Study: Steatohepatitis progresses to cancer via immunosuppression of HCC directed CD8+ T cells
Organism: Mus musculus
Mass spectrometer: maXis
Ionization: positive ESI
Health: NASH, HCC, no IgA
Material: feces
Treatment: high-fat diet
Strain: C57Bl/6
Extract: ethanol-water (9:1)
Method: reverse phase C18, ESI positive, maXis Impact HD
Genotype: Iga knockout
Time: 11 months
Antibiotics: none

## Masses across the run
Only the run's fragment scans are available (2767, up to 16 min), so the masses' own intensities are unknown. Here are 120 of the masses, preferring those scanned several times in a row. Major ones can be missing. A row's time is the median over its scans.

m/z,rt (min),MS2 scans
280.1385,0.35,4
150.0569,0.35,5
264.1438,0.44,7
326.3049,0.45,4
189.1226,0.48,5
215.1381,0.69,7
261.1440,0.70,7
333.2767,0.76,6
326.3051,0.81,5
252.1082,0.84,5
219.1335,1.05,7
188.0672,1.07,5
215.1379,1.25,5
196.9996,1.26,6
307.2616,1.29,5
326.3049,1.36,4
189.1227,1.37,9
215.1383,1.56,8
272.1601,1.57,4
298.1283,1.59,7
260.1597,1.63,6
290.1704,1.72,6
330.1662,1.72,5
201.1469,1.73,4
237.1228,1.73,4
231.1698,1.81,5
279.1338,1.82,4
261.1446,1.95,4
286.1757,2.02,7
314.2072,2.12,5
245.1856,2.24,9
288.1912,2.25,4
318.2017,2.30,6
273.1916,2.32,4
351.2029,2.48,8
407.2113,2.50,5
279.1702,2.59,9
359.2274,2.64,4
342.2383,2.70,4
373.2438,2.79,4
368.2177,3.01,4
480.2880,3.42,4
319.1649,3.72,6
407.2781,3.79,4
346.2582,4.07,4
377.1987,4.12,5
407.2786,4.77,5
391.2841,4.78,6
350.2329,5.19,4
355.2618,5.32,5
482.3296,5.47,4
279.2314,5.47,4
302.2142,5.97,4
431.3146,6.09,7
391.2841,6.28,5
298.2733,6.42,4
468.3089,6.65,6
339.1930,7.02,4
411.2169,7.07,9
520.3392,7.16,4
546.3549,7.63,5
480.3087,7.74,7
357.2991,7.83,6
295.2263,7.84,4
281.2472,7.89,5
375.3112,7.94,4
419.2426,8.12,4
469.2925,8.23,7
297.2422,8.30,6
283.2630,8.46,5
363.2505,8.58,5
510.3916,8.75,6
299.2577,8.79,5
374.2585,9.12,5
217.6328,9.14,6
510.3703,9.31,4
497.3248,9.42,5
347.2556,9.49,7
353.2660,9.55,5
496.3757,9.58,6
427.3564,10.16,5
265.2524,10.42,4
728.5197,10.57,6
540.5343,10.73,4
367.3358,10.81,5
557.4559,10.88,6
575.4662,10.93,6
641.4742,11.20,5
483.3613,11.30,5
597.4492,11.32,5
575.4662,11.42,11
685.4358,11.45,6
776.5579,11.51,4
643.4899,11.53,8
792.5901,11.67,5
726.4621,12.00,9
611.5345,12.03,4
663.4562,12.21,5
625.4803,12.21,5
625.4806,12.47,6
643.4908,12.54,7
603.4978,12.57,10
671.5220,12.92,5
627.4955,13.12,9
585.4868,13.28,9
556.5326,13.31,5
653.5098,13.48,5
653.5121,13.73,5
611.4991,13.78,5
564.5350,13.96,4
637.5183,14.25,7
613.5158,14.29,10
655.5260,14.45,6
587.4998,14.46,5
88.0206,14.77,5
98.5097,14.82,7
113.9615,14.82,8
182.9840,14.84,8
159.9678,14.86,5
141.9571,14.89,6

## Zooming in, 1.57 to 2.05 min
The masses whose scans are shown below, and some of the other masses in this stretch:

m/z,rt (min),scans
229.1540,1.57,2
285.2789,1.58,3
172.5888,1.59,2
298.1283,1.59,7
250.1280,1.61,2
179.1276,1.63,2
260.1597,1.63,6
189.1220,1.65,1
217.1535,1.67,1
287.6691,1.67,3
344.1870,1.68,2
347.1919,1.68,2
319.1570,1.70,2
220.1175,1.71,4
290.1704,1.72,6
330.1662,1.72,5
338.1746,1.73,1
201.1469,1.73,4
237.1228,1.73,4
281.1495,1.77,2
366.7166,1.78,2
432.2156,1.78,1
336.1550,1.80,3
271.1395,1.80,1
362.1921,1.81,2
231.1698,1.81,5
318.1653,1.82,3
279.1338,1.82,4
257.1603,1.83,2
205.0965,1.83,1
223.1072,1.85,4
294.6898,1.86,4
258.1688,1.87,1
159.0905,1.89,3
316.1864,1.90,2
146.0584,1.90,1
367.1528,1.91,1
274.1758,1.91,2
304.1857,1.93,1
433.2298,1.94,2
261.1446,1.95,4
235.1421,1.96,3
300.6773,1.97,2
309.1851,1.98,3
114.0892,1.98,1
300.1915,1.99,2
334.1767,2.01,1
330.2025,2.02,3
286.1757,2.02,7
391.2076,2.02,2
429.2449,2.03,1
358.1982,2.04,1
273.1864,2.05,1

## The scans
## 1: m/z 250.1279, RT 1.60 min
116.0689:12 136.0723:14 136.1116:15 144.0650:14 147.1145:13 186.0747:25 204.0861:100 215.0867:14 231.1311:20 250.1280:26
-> Tentatively CCOC1OC(CO)C(O)C(O)C1NC(C)=O (C10H19NO6, [M+H]+). Estimated probability 0.56. Likely class: Organooxygen compounds. This scan alone may not settle the call.
Candidates for C10H19NO6 [M+H]+, with the chance of each: CCOC1OC(CO)C(O)C(O)C1NC(C)=O: 56%; other: 44%

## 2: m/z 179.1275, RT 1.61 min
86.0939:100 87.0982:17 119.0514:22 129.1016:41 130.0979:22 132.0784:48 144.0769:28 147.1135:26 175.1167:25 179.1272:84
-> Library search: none. Formula: undetermined.

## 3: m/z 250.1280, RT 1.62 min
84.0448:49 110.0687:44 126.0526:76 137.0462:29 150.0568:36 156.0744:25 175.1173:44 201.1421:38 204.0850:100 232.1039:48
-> Best ion formula, uncertain: C10H20NO6+. This scan alone may not settle the call.

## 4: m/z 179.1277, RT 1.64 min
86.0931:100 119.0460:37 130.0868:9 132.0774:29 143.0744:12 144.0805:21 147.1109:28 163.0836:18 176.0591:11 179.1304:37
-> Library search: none. Formula: undetermined.

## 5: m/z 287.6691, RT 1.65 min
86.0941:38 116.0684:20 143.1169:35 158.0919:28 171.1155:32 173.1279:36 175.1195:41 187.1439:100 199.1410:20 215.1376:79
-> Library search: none. Formula: undetermined.

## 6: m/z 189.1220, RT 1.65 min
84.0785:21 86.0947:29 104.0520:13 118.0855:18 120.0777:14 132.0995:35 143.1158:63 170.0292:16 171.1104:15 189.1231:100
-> C8H17N2O3+; most likely C8H16N2O3 as [M+H]+. No structure assigned.

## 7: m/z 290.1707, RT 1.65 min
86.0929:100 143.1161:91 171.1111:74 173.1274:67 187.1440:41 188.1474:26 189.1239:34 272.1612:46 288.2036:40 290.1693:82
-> Assigned ions: 171.1111 C8H15N2O2+, 143.1161 C7H15N2O+. Best ion formula, uncertain: C12H24N3O5+.

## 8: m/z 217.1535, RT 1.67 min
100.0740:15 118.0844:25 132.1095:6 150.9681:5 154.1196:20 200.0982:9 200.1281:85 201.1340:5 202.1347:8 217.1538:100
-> C10H21N2O3+; most likely C10H20N2O3 as [M+H]+. No structure assigned. Estimated probability 0.93.
Candidates for C10H20N2O3 [M+H]+, with the chance of each: 2-(5-aminopentanoylamino)-3-methylbutanoic acid, CC(C)C(NC(=O)CCCCN)C(=O)O: 17%; other: 83%

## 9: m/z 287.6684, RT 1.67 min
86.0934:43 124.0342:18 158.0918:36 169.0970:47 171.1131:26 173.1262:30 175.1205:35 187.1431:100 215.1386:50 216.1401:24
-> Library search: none. Formula: undetermined.

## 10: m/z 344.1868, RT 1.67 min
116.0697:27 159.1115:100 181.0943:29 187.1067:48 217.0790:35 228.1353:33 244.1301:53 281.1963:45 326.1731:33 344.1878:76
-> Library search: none. Formula: undetermined. Neutral losses: H2O to 326.1731. By mass alone: 116.0697 C5H10NO2+.

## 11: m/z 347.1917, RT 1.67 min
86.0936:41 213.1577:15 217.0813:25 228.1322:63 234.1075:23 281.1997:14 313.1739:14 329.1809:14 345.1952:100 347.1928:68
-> C14H27N4O6+; most likely C14H26N4O6 as [M+H]+. No structure assigned. Estimated probability 0.89. Likely class: Polypeptides. This scan alone may not settle the call.

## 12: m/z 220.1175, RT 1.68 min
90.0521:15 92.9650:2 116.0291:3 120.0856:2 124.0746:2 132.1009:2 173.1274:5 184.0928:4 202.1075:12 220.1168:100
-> The ion is C9H18NO5+.

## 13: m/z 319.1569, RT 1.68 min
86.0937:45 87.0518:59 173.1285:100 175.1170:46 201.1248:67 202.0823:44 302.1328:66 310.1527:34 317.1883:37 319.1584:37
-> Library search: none. Formula: undetermined.

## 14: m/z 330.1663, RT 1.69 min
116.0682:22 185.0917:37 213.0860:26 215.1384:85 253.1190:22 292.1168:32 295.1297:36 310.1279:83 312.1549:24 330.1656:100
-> Elutes with scan 11, and the two masses fit one molecule, C14H26N4O6, as [M+H]+ there and [M+H-NH3]+ here. Going by this scan only: Best ion formula, uncertain: C17H25NNaO4+. This scan alone may not settle the call. Estimated probability 0.81.

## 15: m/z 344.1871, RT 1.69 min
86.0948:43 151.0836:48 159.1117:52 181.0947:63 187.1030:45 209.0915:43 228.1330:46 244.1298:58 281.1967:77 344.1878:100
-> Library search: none. Formula: undetermined. By mass alone: 86.0948 C5H12N+. Commonly read as 86.0948 (leucine or isoleucine immonium), though other structures fit.

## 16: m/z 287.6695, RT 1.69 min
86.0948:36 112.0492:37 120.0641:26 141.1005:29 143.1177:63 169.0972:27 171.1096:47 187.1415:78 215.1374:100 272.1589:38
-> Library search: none. Formula: undetermined. By mass alone: 86.0948 C5H12N+. Commonly read as 86.0948 (leucine or isoleucine immonium), though other structures fit.

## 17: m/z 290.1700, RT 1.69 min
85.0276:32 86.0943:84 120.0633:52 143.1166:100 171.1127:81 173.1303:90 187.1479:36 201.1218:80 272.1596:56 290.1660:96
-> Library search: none. Formula: undetermined. Neutral losses: H2O to 272.1596. By mass alone: 85.0276 C4H5O2+.

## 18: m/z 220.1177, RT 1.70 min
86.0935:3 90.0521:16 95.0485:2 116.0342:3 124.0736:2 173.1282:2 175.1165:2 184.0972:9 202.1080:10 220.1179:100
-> The ion is C9H18NO5+. This scan alone may not settle the call.

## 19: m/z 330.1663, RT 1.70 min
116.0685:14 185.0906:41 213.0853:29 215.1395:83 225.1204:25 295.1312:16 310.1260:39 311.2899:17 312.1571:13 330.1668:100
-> Comes out with scan 11, and the two masses fit one molecule, C14H26N4O6, as [M+H]+ there and [M+H-NH3]+ here. So this ion is probably C14H24N3O6+.

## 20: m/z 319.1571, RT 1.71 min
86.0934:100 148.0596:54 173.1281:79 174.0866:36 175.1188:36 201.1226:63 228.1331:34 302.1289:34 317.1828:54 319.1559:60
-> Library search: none. Formula: undetermined. Neutral losses: NH3 to 302.1289.

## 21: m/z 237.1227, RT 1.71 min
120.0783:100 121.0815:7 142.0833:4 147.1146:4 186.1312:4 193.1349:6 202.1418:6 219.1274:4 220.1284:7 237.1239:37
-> C12H17N2O3+; most likely C12H16N2O3 as [M+H]+. No structure assigned. Estimated probability 0.77. Likely class: Carboxylic acids and derivatives.

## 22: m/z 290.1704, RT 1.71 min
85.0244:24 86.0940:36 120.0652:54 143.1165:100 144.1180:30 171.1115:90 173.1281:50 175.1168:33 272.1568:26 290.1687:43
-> C12H24N3O5+; most likely C12H23N3O5 as [M+H]+. No structure assigned. Estimated probability 0.83.
Candidates for C12H23N3O5 [M+H]+, with the chance of each: Ala-Val-Thr, CC(N)C(=O)NC(C(=O)NC(C(=O)O)C(C)O)C(C)C: 7%; Leu-Gly-Thr, CC(C)CC(N)C(=O)NCC(=O)NC(C(=O)O)C(C)O: 6%; Gly-Ile-Thr, CCC(C)C(NC(=O)CN)C(=O)NC(C(=O)O)C(C)O: 5%; Gly-Leu-Thr, CC(C)CC(NC(=O)CN)C(=O)NC(C(=O)O)C(C)O: 5%; other: 77%

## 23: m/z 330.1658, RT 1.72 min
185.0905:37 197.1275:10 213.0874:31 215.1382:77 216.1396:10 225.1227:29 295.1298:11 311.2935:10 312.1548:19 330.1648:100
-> Comes out with scan 11, and together they fit one molecule, C14H26N4O6, as [M+H]+ there and [M+H-NH3]+ here. So this ion is probably C14H24N3O6+.
Candidates for C14H23N3O6 [M+H]+, with the chance of each: Asp-Pro-Val, CC(C)C(NC(=O)C1CCCN1C(=O)C(N)CC(=O)O)C(=O)O: 13%; CCCC(NC(=O)C1CCCN1C(=O)C(N)CC(=O)O)C(=O)O (in silico): 3%; other: 84%

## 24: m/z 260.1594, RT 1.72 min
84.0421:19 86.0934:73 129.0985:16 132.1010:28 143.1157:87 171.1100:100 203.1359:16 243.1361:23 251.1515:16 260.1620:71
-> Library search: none. Formula: undetermined.

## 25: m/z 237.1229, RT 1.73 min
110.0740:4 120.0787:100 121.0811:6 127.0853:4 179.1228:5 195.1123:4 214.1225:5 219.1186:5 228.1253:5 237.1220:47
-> C12H17N2O3+; most likely C12H16N2O3 as [M+H]+. No structure assigned.

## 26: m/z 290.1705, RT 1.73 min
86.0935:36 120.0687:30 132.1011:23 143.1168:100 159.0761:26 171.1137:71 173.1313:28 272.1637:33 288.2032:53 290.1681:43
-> Best ion formula, uncertain: C12H24N3O5+.

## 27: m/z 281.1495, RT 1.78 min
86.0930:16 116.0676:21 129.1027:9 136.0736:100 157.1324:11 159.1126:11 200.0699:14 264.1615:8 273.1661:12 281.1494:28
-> Assigned ions: 200.0699 C12H10NO2+, 136.0736 C8H10NO+. Tentatively Tyrosyl-Valine, CC(C)C(NC(=O)C(N)Cc1ccc(O)cc1)C(=O)O or a related isomer (C14H20N2O4, [M+H]+). Estimated probability 0.58. Likely class: Carboxylic acids and derivatives.
Candidates for C14H20N2O4 [M+H]+, with the chance of each: Tyrosyl-Valine, CC(C)C(NC(=O)C(N)Cc1ccc(O)cc1)C(=O)O: 32%; other: 68%

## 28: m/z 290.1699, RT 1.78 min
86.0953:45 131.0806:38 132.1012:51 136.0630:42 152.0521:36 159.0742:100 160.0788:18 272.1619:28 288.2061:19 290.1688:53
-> Best ion formula, uncertain: C12H24N3O5+. Estimated probability 0.59.
Candidates for C12H23N3O5 [M+H]+, with the chance of each: Ala-Ser-Ile, CCC(C)C(NC(=O)C(CO)NC(=O)C(C)N)C(=O)O: 14%; Ser-Ala-Ile, CCC(C)C(NC(=O)C(C)NC(=O)C(N)CO)C(=O)O: 5%; Ser-Ala-Leu, CC(C)CC(NC(=O)C(C)NC(=O)C(N)CO)C(=O)O: 5%; Thr-Gly-Leu, CC(C)CC(NC(=O)CNC(=O)C(N)C(C)O)C(=O)O: 3%; other: 73%

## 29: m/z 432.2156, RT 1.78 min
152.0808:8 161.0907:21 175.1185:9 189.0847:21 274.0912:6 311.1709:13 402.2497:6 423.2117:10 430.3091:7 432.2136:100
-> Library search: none. Formula: undetermined. By mass alone: 161.0907 C6H13N2O3+.

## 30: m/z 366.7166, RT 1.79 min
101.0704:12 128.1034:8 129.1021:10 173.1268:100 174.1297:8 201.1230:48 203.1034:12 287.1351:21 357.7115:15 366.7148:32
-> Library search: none. Formula: undetermined. By mass alone: 129.1021 C6H13N2O+, 101.0704 C4H9N2O+.

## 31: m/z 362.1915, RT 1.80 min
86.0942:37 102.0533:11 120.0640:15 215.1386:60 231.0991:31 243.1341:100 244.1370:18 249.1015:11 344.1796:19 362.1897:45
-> Assigned product ions: 344.1796 C15H26N3O6+, 243.1341 C11H19N2O4+, 231.0991 C14H15O3+, 215.1386 C10H19N2O3+, 120.0640 C4H10NO3+, 102.0533 C4H8NO2+. C15H28N3O7+; most likely C15H27N3O7 as [M+H]+. No structure assigned. Estimated probability 0.96.

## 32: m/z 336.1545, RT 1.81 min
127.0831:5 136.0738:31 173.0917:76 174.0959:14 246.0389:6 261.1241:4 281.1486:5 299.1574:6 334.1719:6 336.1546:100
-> C16H22N3O5+; most likely C16H21N3O5 as [M+H]+. No structure assigned. Estimated probability 0.94. Likely class: Carboxylic acids and derivatives.
Candidates for C16H21N3O5 [M+H]+, with the chance of each: Tyr-Pro-Gly, NC(Cc1ccc(O)cc1)C(=O)N1CCCC1C(=O)NCC(=O)O: 48%; other: 52%

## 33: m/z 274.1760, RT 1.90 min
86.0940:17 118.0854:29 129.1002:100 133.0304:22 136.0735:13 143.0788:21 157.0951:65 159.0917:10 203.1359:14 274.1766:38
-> C12H24N3O4+; most likely C12H23N3O4 as [M+H]+. No structure assigned. This scan alone may not settle the call. Estimated probability 0.89.
Candidates for C12H23N3O4 [M+H]+, with the chance of each: Ala-Ala-Leu, CC(C)CC(NC(=O)C(C)NC(=O)C(C)N)C(=O)O: 31%; Ala-Ala-Ile, CCC(C)C(NC(=O)C(C)NC(=O)C(C)N)C(=O)O: 6%; other: 63%

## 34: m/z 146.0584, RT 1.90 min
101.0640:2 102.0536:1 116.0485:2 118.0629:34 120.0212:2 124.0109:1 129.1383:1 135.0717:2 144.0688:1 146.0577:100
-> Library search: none. Formula: undetermined. Neutral losses: CO to 118.0629. By mass alone: 116.0485 C8H6N+.

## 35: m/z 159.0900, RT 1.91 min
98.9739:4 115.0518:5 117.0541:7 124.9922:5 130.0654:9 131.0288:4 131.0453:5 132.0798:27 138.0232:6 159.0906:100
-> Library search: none. Formula: undetermined. By mass alone: 132.0798 C9H10N+, 130.0654 C9H8N+, 117.0541 C5H9O3+. Commonly read as 130.0654 (indole methylene), though other structures fit.

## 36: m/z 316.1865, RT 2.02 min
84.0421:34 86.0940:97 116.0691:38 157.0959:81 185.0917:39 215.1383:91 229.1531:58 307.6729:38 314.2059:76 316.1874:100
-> The ion is C14H26N3O5+. This scan alone may not settle the call.

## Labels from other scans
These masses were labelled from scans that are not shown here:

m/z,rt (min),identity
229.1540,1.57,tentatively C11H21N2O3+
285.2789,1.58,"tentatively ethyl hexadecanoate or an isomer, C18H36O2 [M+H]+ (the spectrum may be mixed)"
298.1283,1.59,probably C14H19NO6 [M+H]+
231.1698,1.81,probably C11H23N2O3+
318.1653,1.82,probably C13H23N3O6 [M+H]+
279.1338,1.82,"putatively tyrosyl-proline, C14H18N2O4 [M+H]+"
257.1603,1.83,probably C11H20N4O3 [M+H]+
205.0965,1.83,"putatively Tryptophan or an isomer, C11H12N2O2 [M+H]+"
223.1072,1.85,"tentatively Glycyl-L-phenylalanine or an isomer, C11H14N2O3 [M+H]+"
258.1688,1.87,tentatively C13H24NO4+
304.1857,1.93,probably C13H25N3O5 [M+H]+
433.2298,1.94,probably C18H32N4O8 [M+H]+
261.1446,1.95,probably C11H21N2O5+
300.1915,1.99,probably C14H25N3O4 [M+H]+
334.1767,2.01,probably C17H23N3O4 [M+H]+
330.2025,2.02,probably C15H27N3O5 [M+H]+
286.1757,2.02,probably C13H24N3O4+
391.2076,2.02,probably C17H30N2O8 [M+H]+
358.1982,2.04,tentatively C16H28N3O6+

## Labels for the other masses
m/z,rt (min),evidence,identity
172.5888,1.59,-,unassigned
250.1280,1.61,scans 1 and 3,"tentatively CCOC1OC(CO)C(O)C(O)C1NC(C)=O, C10H19NO6 [M+H]+"
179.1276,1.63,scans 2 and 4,unassigned
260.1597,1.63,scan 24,unassigned
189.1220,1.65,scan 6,probably C8H16N2O3 [M+H]+
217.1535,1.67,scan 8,probably C10H20N2O3 [M+H]+
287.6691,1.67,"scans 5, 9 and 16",unassigned
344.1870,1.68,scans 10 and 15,unassigned
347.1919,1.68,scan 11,probably C14H26N4O6 [M+H]+
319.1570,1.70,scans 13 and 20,unassigned
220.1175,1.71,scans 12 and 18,probably C9H18NO5+
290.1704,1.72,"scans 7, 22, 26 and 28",probably C12H23N3O5 [M+H]+
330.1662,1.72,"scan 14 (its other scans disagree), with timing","tentatively C17H25NNaO4+, though it may just be [M+H-NH3]+ of the molecule that gives 347.1919 (C14H26N4O6)"
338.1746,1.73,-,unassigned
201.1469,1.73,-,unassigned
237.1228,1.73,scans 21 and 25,probably C12H16N2O3 [M+H]+
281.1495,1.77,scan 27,"tentatively Tyrosyl-Valine or an isomer, C14H20N2O4 [M+H]+"
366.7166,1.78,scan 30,unassigned
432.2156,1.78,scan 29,unassigned
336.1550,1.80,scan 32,probably C16H21N3O5 [M+H]+
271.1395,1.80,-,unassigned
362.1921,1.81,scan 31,probably C15H27N3O7 [M+H]+
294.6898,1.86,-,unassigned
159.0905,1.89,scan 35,unassigned
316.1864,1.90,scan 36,probably C14H26N3O5+
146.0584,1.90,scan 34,unassigned
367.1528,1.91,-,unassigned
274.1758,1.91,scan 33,probably C12H23N3O4 [M+H]+
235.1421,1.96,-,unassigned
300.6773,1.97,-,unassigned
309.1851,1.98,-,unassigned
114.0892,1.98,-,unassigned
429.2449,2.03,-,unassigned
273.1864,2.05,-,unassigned